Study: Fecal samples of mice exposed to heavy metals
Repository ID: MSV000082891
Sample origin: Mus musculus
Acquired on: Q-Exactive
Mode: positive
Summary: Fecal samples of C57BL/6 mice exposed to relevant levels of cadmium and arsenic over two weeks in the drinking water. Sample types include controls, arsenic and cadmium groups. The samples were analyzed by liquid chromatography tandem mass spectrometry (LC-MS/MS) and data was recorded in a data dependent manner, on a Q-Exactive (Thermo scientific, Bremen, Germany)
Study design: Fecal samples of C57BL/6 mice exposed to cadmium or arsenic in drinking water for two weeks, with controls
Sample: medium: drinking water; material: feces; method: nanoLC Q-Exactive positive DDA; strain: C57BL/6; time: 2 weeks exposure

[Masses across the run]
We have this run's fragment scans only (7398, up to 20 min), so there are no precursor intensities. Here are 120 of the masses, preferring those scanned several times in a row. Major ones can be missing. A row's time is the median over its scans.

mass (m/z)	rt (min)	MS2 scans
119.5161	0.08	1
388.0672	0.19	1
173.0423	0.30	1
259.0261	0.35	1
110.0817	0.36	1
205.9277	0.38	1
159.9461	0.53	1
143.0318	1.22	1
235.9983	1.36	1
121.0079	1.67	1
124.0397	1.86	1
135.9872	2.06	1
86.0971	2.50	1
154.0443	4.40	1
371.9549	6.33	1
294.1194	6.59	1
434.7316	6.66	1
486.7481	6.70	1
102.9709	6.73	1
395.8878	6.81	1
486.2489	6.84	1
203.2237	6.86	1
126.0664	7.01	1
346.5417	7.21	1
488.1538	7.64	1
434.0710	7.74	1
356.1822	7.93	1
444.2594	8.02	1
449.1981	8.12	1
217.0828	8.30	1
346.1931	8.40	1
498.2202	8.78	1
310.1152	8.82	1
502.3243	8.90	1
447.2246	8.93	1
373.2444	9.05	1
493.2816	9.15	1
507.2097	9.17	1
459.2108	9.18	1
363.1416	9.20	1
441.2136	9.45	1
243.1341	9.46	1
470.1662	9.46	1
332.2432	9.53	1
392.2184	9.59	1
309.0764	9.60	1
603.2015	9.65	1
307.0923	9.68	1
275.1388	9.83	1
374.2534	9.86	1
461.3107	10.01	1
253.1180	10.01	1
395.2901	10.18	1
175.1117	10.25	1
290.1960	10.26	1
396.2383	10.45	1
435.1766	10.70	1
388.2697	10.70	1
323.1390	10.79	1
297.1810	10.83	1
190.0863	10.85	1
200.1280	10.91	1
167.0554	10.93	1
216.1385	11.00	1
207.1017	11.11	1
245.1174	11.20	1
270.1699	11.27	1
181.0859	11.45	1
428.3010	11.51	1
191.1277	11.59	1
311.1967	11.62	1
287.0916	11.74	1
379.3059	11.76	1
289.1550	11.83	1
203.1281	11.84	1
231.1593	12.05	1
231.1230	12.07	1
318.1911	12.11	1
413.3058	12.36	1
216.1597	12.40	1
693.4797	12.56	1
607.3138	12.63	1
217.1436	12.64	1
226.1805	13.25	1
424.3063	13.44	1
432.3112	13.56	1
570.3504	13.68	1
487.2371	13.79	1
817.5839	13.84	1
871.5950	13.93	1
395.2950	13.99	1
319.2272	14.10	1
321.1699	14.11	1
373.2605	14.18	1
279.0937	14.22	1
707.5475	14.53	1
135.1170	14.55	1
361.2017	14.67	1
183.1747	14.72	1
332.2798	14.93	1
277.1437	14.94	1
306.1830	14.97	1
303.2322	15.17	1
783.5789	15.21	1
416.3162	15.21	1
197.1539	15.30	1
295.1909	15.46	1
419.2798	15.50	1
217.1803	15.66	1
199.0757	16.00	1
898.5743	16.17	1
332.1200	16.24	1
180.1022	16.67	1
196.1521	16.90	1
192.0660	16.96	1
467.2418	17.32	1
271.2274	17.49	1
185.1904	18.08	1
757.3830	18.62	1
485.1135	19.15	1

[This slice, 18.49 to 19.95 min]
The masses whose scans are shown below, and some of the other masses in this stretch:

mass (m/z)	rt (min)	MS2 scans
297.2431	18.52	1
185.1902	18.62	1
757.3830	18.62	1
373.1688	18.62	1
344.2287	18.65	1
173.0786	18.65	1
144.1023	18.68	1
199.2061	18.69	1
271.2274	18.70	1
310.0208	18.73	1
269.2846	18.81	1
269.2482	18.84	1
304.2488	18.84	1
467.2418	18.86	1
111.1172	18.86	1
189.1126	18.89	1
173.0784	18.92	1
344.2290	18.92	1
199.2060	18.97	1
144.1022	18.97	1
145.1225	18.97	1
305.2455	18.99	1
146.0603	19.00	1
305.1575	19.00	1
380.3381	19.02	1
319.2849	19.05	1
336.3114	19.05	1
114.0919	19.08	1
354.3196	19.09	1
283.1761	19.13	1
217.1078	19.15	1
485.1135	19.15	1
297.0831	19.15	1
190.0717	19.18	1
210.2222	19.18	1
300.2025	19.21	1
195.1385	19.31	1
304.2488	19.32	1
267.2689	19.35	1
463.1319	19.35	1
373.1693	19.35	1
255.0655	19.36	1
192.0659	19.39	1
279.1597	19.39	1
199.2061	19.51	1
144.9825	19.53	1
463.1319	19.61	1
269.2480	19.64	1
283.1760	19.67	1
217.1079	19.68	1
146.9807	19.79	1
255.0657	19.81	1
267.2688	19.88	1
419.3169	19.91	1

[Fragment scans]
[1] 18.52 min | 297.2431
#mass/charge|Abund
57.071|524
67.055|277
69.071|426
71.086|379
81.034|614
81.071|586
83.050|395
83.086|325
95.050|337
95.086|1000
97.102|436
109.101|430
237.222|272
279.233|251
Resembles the [M+H-H2O]+ spectrum of FA 18:2 (m/z 263.2369); the precursor differs by +H2O2. That gives C18H33O3+. Treat the relationship as a lead only.
Peaks: 57.071 C4H9+ | 67.055 C5H7+ | 69.071 C5H9+ | 71.086 C5H11+ | 81.071 C6H9+ | 83.050 C5H7O+ | 83.086 C6H11+ | 95.050 C6H7O+ | 95.086 C7H11+ | 97.102 C7H13+ | 109.101 C8H13+

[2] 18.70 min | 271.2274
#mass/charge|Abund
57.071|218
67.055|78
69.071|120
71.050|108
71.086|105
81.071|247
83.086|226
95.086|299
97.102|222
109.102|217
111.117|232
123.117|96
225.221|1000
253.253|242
Ion formula C16H31O3+; adduct and structure open. (p = 1.00).
Peaks: 57.071 C4H9+ | 67.055 C5H7+ | 69.071 C5H9+ | 71.050 C4H7O+ | 71.086 C5H11+ | 81.071 C6H9+ | 83.086 C6H11+ | 95.086 C7H11+ | 97.102 C7H13+ | 109.102 C8H13+ | 111.117 C8H15+ | 123.117 C9H15+ | 225.221 C15H29O+

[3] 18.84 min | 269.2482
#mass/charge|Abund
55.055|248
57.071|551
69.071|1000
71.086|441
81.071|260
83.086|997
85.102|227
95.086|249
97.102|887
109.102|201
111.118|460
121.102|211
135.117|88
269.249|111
Ion formula C17H33O2+; adduct and structure open. (p = 1.00).
Peaks: 55.055 C4H7+ | 57.071 C4H9+ | 69.071 C5H9+ | 71.086 C5H11+ | 81.071 C6H9+ | 83.086 C6H11+ | 85.102 C6H13+ | 95.086 C7H11+ | 97.102 C7H13+ | 109.102 C8H13+ | 111.118 C8H15+ | 121.102 C9H13+ | 135.117 C10H15+ | 269.249 C17H33O2+ (precursor)

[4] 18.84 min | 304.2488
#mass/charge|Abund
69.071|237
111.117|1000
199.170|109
Ion formula C16H34NO4+; adduct and structure open. (p = 1.00). Likely class: Carboxylic acids and derivatives.
Peaks: 69.071 C5H9+ | 111.117 C8H15+ | 199.170 C12H23O2+

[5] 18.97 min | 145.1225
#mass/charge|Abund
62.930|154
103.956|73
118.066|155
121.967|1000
Likely formula C8H16O2 ([M+H]+, ion C8H17O2+). Much of the strong signal is not assigned to this ion.

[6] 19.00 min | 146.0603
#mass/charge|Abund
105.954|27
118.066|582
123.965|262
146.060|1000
Ion formula C9H8NO+; adduct and structure open. A better scan would help confirm this. (p = 0.98).
Peaks: 118.066 C8H8N+ | 146.060 C9H8NO+ (precursor)

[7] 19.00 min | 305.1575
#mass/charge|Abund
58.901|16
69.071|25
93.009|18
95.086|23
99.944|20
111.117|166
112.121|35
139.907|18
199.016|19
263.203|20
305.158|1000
Likely formula C12H26O7 ([M+Na]+, ion C12H26NaO7+). Another ion of the same compound would help confirm this. (p = 0.70).
Peaks: 69.071 C5H9+ | 95.086 C7H11+ | 111.117 C8H15+ | 305.158 C12H26NaO7+ (precursor)

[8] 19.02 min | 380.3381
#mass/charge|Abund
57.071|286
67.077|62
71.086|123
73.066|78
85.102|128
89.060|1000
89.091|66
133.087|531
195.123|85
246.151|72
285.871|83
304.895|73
[M+NH4]+ of C20H42O5; probably 3,6,9,12-Tetraoxatetracosan-1-ol, CCCCCCCCCCCCOCCOCCOCCOCCO or a near isomer. (p = 0.79).
Peaks: 57.071 C4H9+ | 71.086 C5H11+ | 73.066 C4H9O+ | 85.102 C6H13+ | 195.123 C8H19O5+

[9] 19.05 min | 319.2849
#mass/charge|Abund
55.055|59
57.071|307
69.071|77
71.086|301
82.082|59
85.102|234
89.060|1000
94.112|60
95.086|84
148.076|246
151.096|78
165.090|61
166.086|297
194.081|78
[M+H]+ of C18H38O4; probably Triethylene Glycol Monododecyl Ether, CCCCCCCCCCCCOCCOCCOCCO or a near isomer. (p = 0.73). Likely class: Organooxygen compounds.
Peaks: 55.055 C4H7+ | 57.071 C4H9+ | 69.071 C5H9+ | 71.086 C5H11+ | 85.102 C6H13+ | 95.086 C7H11+ | 151.096 C6H15O4+

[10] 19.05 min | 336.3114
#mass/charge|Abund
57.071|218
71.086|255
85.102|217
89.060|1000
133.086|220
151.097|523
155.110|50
Appears at about the same time as scan 9, and together they fit one molecule, C18H38O4, as [M+H]+ there and [M+NH4]+ here. [M+NH4]+ of C18H38O4; probably Triethylene Glycol Monododecyl Ether, CCCCCCCCCCCCOCCOCCOCCO or a near isomer. (p = 0.78).
Peaks: 57.071 C4H9+ | 71.086 C5H11+ | 85.102 C6H13+ | 151.097 C6H15O4+

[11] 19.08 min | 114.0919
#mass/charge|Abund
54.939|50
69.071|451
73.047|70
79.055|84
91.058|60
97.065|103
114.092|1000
Ion formula C6H12NO+; adduct and structure open. A better scan would help confirm this. (p = 0.97).
Peaks: 69.071 C5H9+ | 79.055 C6H7+ | 97.065 C6H9O+ | 114.092 C6H12NO+ (precursor)

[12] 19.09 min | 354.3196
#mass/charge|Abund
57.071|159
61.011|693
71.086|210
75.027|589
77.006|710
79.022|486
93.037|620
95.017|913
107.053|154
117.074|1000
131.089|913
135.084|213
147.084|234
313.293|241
Small ions: 71.086 C5H11+, 57.071 C4H9+.

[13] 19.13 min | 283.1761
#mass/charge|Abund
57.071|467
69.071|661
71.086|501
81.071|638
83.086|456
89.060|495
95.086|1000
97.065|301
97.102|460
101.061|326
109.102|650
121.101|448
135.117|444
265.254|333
Likely formula C12H26O7 ([M+H]+, ion C12H27O7+). (p = 0.76).
Possible structures for C12H26O7 [M+H]+ (probability): Hexaethylene glycol, OCCOCCOCCOCCOCCOCCO, p=0.29 | other, p=0.71
Peaks: 57.071 C4H9+ | 69.071 C5H9+ | 71.086 C5H11+ | 81.071 C6H9+ | 83.086 C6H11+ | 89.060 C4H9O2+ | 95.086 C7H11+ | 97.065 C6H9O+ | 97.102 C7H13+ | 101.061 C5H9O2+ | 109.102 C8H13+ | 121.101 C9H13+ | 135.117 C10H15+

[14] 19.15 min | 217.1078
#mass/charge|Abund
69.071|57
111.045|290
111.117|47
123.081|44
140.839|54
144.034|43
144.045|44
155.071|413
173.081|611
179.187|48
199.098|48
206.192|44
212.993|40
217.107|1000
Tentatively Lactone G (AA-DEG), O=C1CCCCC(=O)OCCOCCO1 (C10H16O5, [M+H]+). (p = 0.65).
Possible structures (probability): Lactone G (AA-DEG), O=C1CCCCC(=O)OCCOCCO1 as [M+H]+, p=0.65 | bis(2-hydroxyethyl) hexanedioate, O=C(CCCCC(=O)OCCO)OCCO as [M+H-H2O]+, p=0.07 | 6-[2-(2-hydroxyethoxy)ethoxy]-6-oxohexanoic acid, O=C(O)CCCCC(=O)OCCOCCO as [M+H-H2O]+, p=0.06 | other, p=0.22
Peaks: 69.071 C5H9+ | 111.045 C6H7O2+ | 111.117 C8H15+ | 123.081 C8H11O+ | 155.071 C8H11O3+ | 173.081 C8H13O4+ | 199.098 C10H15O4+ | 217.107 C10H17O5+ (precursor)

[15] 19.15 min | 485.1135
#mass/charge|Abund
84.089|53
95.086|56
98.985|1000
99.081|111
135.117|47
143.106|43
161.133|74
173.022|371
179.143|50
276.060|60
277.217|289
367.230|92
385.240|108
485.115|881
Best ion formula, uncertain: C23H21F3N2NaO3S+. Another ion of the same compound would help confirm this. (p = 0.87).
Peaks: 95.086 C7H11+ | 99.081 C6H11O+ | 135.117 C10H15+ | 143.106 C8H15O2+ | 161.133 C12H17+ | 276.060 C16H9F2NNa+ | 485.115 C23H21F3N2NaO3S+ (precursor)

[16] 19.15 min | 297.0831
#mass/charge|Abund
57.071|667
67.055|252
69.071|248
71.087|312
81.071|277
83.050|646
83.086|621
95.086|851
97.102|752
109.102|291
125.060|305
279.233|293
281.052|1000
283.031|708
Reads as metal adduct ion. A better scan would help confirm this. (p = 0.78)

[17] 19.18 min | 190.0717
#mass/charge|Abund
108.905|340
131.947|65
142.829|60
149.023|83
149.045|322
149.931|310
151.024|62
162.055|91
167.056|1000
Reads as siloxane background ion. (p = 0.95)

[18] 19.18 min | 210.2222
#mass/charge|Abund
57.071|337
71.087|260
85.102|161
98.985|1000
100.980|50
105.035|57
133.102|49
Best ion formula, uncertain: C14H28N+. Much of the strong signal is not assigned to this ion.

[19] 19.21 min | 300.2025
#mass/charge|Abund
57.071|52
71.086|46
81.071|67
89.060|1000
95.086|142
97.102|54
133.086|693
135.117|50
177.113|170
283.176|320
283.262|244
Likely Hexaethylene glycol, OCCOCCOCCOCCOCCOCCO (C12H26O7, [M+NH4]+). (p = 0.90). Likely class: Organooxygen compounds.
Possible structures for C12H26O7 [M+NH4]+ (probability): Hexaethylene glycol, OCCOCCOCCOCCOCCOCCO, p=0.90 | other, p=0.10
Peaks: 57.071 C4H9+ | 71.086 C5H11+ | 81.071 C6H9+ | 89.060 C4H9O2+ (piece *CCOCCO) | 95.086 C7H11+ | 97.102 C7H13+ | 133.086 C6H13O3+ (piece *CCOCCOCCO) | 135.117 C10H15+ | 283.176 C12H27O7+

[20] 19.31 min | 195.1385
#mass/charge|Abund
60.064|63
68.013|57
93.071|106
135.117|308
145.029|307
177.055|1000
Likely formula C12H18O2 ([M+H]+, ion C12H19O2+). Much of the strong signal is not assigned to this ion.

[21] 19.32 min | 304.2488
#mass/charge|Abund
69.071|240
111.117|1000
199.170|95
Likely 2,2,4-Trimethyl-1,3-pentadienol diisobutyrate, CC(C)C(=O)OCC(C)(C)C(OC(=O)C(C)C)C(C)C (C16H30O4, [M+NH4]+). (p = 0.89).
Possible structures for C16H30O4 [M+NH4]+ (probability): 2,2,4-Trimethyl-1,3-pentadienol diisobutyrate, CC(C)C(=O)OCC(C)(C)C(OC(=O)C(C)C)C(C)C, p=0.89 | other, p=0.11
Peaks: 69.071 C5H9+ | 111.117 C8H15+ | 199.170 C12H23O2+

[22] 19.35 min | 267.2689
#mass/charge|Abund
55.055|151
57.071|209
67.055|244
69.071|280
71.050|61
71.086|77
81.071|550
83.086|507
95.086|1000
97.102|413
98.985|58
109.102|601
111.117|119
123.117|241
A weak lead: FOH 18:2, C18H34O, [M+H]+. (p = 0.53).
Peaks: 55.055 C4H7+ | 57.071 C4H9+ | 67.055 C5H7+ | 69.071 C5H9+ | 71.050 C4H7O+ | 71.086 C5H11+ | 81.071 C6H9+ | 83.086 C6H11+ | 95.086 C7H11+ | 97.102 C7H13+ | 109.102 C8H13+ | 111.117 C8H15+ | 123.117 C9H15+

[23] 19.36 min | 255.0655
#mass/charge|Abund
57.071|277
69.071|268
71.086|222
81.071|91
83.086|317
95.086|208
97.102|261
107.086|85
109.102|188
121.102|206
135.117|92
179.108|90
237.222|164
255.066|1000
Small ions: 83.086 C6H11+, 81.071 C6H9+, 71.086 C5H11+, 69.071 C5H9+, 57.071 C4H9+.

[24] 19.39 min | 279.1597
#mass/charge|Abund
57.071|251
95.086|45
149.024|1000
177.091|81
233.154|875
[M+H]+ of C16H22O4; probably Dibutyl phthalate, CCCCOC(=O)c1ccccc1C(=O)OCCCC or a near isomer. (p = 0.79). Likely class: Benzene and substituted derivatives.
Peaks: 57.071 C4H9+ | 95.086 C7H11+ | 149.024 C8H5O3+ | 177.091 C11H13O2+ | 233.154 C15H21O2+

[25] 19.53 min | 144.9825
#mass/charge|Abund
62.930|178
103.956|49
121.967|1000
Reads as inorganic or metal-containing ion. (p = 0.80)

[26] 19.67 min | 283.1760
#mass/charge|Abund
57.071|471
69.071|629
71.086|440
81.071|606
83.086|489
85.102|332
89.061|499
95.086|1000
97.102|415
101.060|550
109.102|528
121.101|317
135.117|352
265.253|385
Likely formula C12H26O7 ([M+H]+, ion C12H27O7+). (p = 0.76).
Possible structures for C12H26O7 [M+H]+ (probability): Hexaethylene glycol, OCCOCCOCCOCCOCCOCCO, p=0.29 | other, p=0.71
Peaks: 57.071 C4H9+ | 69.071 C5H9+ | 71.086 C5H11+ | 81.071 C6H9+ | 83.086 C6H11+ | 85.102 C6H13+ | 89.061 C4H9O2+ | 95.086 C7H11+ | 97.102 C7H13+ | 101.060 C5H9O2+ | 109.102 C8H13+ | 121.101 C9H13+ | 135.117 C10H15+

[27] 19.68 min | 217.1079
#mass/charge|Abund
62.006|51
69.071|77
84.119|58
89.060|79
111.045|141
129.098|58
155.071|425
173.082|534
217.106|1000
Candidate ion formulas, none certain: C10H17O5+, score 0.64. Top candidate: [M+H]+ of C10H16O5. Under C10H17O5+: assigned ions: 173.082 C8H13O4+, 155.071 C8H11O3+, 111.045 C6H7O2+, 89.060 C4H9O2+, 69.071 C5H9+.

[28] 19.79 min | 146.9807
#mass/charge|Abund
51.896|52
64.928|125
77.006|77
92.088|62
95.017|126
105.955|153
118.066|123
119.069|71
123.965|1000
Reads as inorganic or metal-containing ion. (p = 0.80)

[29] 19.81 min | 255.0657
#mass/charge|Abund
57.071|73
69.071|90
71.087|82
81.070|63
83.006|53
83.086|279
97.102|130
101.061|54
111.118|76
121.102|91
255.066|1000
Small ions: 101.061 C5H9O2+, 97.102 C7H13+, 83.086 C6H11+, 69.071 C5H9+.

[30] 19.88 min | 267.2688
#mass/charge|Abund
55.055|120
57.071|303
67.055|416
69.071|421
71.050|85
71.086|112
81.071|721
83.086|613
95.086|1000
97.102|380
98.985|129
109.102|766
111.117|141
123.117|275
A weak lead: FOH 18:2, C18H34O, [M+H]+. (p = 0.53).
Peaks: 55.055 C4H7+ | 57.071 C4H9+ | 67.055 C5H7+ | 69.071 C5H9+ | 71.050 C4H7O+ | 71.086 C5H11+ | 81.071 C6H9+ | 83.086 C6H11+ | 95.086 C7H11+ | 97.102 C7H13+ | 109.102 C8H13+ | 111.117 C8H15+ | 123.117 C9H15+

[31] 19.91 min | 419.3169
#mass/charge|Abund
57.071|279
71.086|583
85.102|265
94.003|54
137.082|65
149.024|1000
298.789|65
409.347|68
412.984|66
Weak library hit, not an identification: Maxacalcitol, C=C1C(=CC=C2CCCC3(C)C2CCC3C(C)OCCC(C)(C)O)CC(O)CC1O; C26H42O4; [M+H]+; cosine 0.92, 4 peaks. Candidate ion formulas, none certain: C26H43O4+, score 0.85. Top candidate: [M+H]+ of C26H42O4. Under C26H43O4+: assigned ions: 149.024 C8H5O3+, 85.102 C6H13+, 71.086 C5H11+, 57.071 C4H9+.

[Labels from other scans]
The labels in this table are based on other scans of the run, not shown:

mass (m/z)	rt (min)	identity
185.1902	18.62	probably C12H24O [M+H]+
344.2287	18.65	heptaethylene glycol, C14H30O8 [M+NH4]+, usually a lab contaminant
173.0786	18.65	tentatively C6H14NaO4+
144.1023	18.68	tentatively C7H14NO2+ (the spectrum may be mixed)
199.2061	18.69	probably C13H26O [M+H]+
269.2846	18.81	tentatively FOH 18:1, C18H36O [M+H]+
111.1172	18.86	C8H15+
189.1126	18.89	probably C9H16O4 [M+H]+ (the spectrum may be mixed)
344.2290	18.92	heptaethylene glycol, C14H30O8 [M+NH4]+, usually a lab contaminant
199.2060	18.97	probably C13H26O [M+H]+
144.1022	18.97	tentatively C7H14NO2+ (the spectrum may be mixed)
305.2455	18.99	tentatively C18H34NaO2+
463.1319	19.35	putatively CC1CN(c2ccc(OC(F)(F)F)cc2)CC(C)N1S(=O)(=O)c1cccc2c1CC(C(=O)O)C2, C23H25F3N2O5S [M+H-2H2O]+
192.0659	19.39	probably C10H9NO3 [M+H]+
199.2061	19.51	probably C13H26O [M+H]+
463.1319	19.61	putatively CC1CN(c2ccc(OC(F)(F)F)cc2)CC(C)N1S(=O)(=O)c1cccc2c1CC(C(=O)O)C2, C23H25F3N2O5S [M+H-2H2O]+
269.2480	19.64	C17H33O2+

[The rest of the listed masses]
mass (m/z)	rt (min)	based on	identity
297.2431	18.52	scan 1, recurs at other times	C18H33O3+ (perhaps background, or a peak's tail)
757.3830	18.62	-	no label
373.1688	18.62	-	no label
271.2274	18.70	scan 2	C16H31O3+
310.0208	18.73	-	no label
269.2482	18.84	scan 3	C17H33O2+
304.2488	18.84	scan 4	C16H34NO4+
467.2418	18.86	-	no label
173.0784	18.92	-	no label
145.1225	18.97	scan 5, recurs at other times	probably C8H16O2 [M+H]+ (the spectrum may be mixed) (perhaps background, or a peak's tail)
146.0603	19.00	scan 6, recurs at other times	probably C9H8NO+ (perhaps background, or a peak's tail)
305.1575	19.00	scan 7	probably C12H26O7 [M+Na]+
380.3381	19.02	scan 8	likely 3,6,9,12-Tetraoxatetracosan-1-ol or an isomer, C20H42O5 [M+NH4]+, usually a lab contaminant
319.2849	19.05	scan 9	likely Triethylene Glycol Monododecyl Ether or an isomer, C18H38O4 [M+H]+, usually a lab contaminant
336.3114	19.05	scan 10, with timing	probably [M+NH4]+ of the molecule that gives 319.2849 (likely Triethylene Glycol Monododecyl Ether or an isomer), usually a lab contaminant
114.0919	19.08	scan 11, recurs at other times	probably C6H12NO+ (perhaps background, or a peak's tail)
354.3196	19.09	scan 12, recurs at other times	no label (perhaps background, or a peak's tail)
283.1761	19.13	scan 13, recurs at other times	probably C12H26O7 [M+H]+ (perhaps background, or a peak's tail)
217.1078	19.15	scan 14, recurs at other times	tentatively Lactone G (AA-DEG), C10H16O5 [M+H]+, usually a lab contaminant (perhaps background, or a peak's tail)
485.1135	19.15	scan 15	tentatively C23H21F3N2NaO3S+
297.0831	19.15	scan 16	probably a metal adduct ion
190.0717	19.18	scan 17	probably a siloxane background ion
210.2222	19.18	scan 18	tentatively C14H28N+ (the spectrum may be mixed)
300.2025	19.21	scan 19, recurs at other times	likely Hexaethylene glycol, C12H26O7 [M+NH4]+, usually a lab contaminant (perhaps background, or a peak's tail)
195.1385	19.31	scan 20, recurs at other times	probably C12H18O2 [M+H]+ (the spectrum may be mixed) (perhaps background, or a peak's tail)
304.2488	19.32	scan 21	likely 2,2,4-Trimethyl-1,3-pentadienol diisobutyrate, C16H30O4 [M+NH4]+, usually a lab contaminant
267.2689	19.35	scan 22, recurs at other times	tentatively FOH 18:2, C18H34O [M+H]+ (perhaps background, or a peak's tail)
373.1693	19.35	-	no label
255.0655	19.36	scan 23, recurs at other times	no label (perhaps background, or a peak's tail)
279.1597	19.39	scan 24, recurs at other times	likely Dibutyl phthalate or an isomer, C16H22O4 [M+H]+, usually a lab contaminant (perhaps background, or a peak's tail)
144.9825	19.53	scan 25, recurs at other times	probably an inorganic or metal-containing ion (perhaps background, or a peak's tail)
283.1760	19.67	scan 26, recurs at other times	probably C12H26O7 [M+H]+ (perhaps background, or a peak's tail)
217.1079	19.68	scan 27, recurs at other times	no label (perhaps background, or a peak's tail)
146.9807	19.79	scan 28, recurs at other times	probably an inorganic or metal-containing ion (perhaps background, or a peak's tail)
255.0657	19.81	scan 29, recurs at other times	no label (perhaps background, or a peak's tail)
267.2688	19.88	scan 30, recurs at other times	tentatively FOH 18:2, C18H34O [M+H]+ (perhaps background, or a peak's tail)
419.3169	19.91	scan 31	no label

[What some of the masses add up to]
- At 19.05 min, 2 masses probably come from one molecule, likely Triethylene Glycol Monododecyl Ether or an isomer (C18H38O4), usually a lab contaminant: 319.2849 [M+H]+ and 336.3114 [M+NH4]+.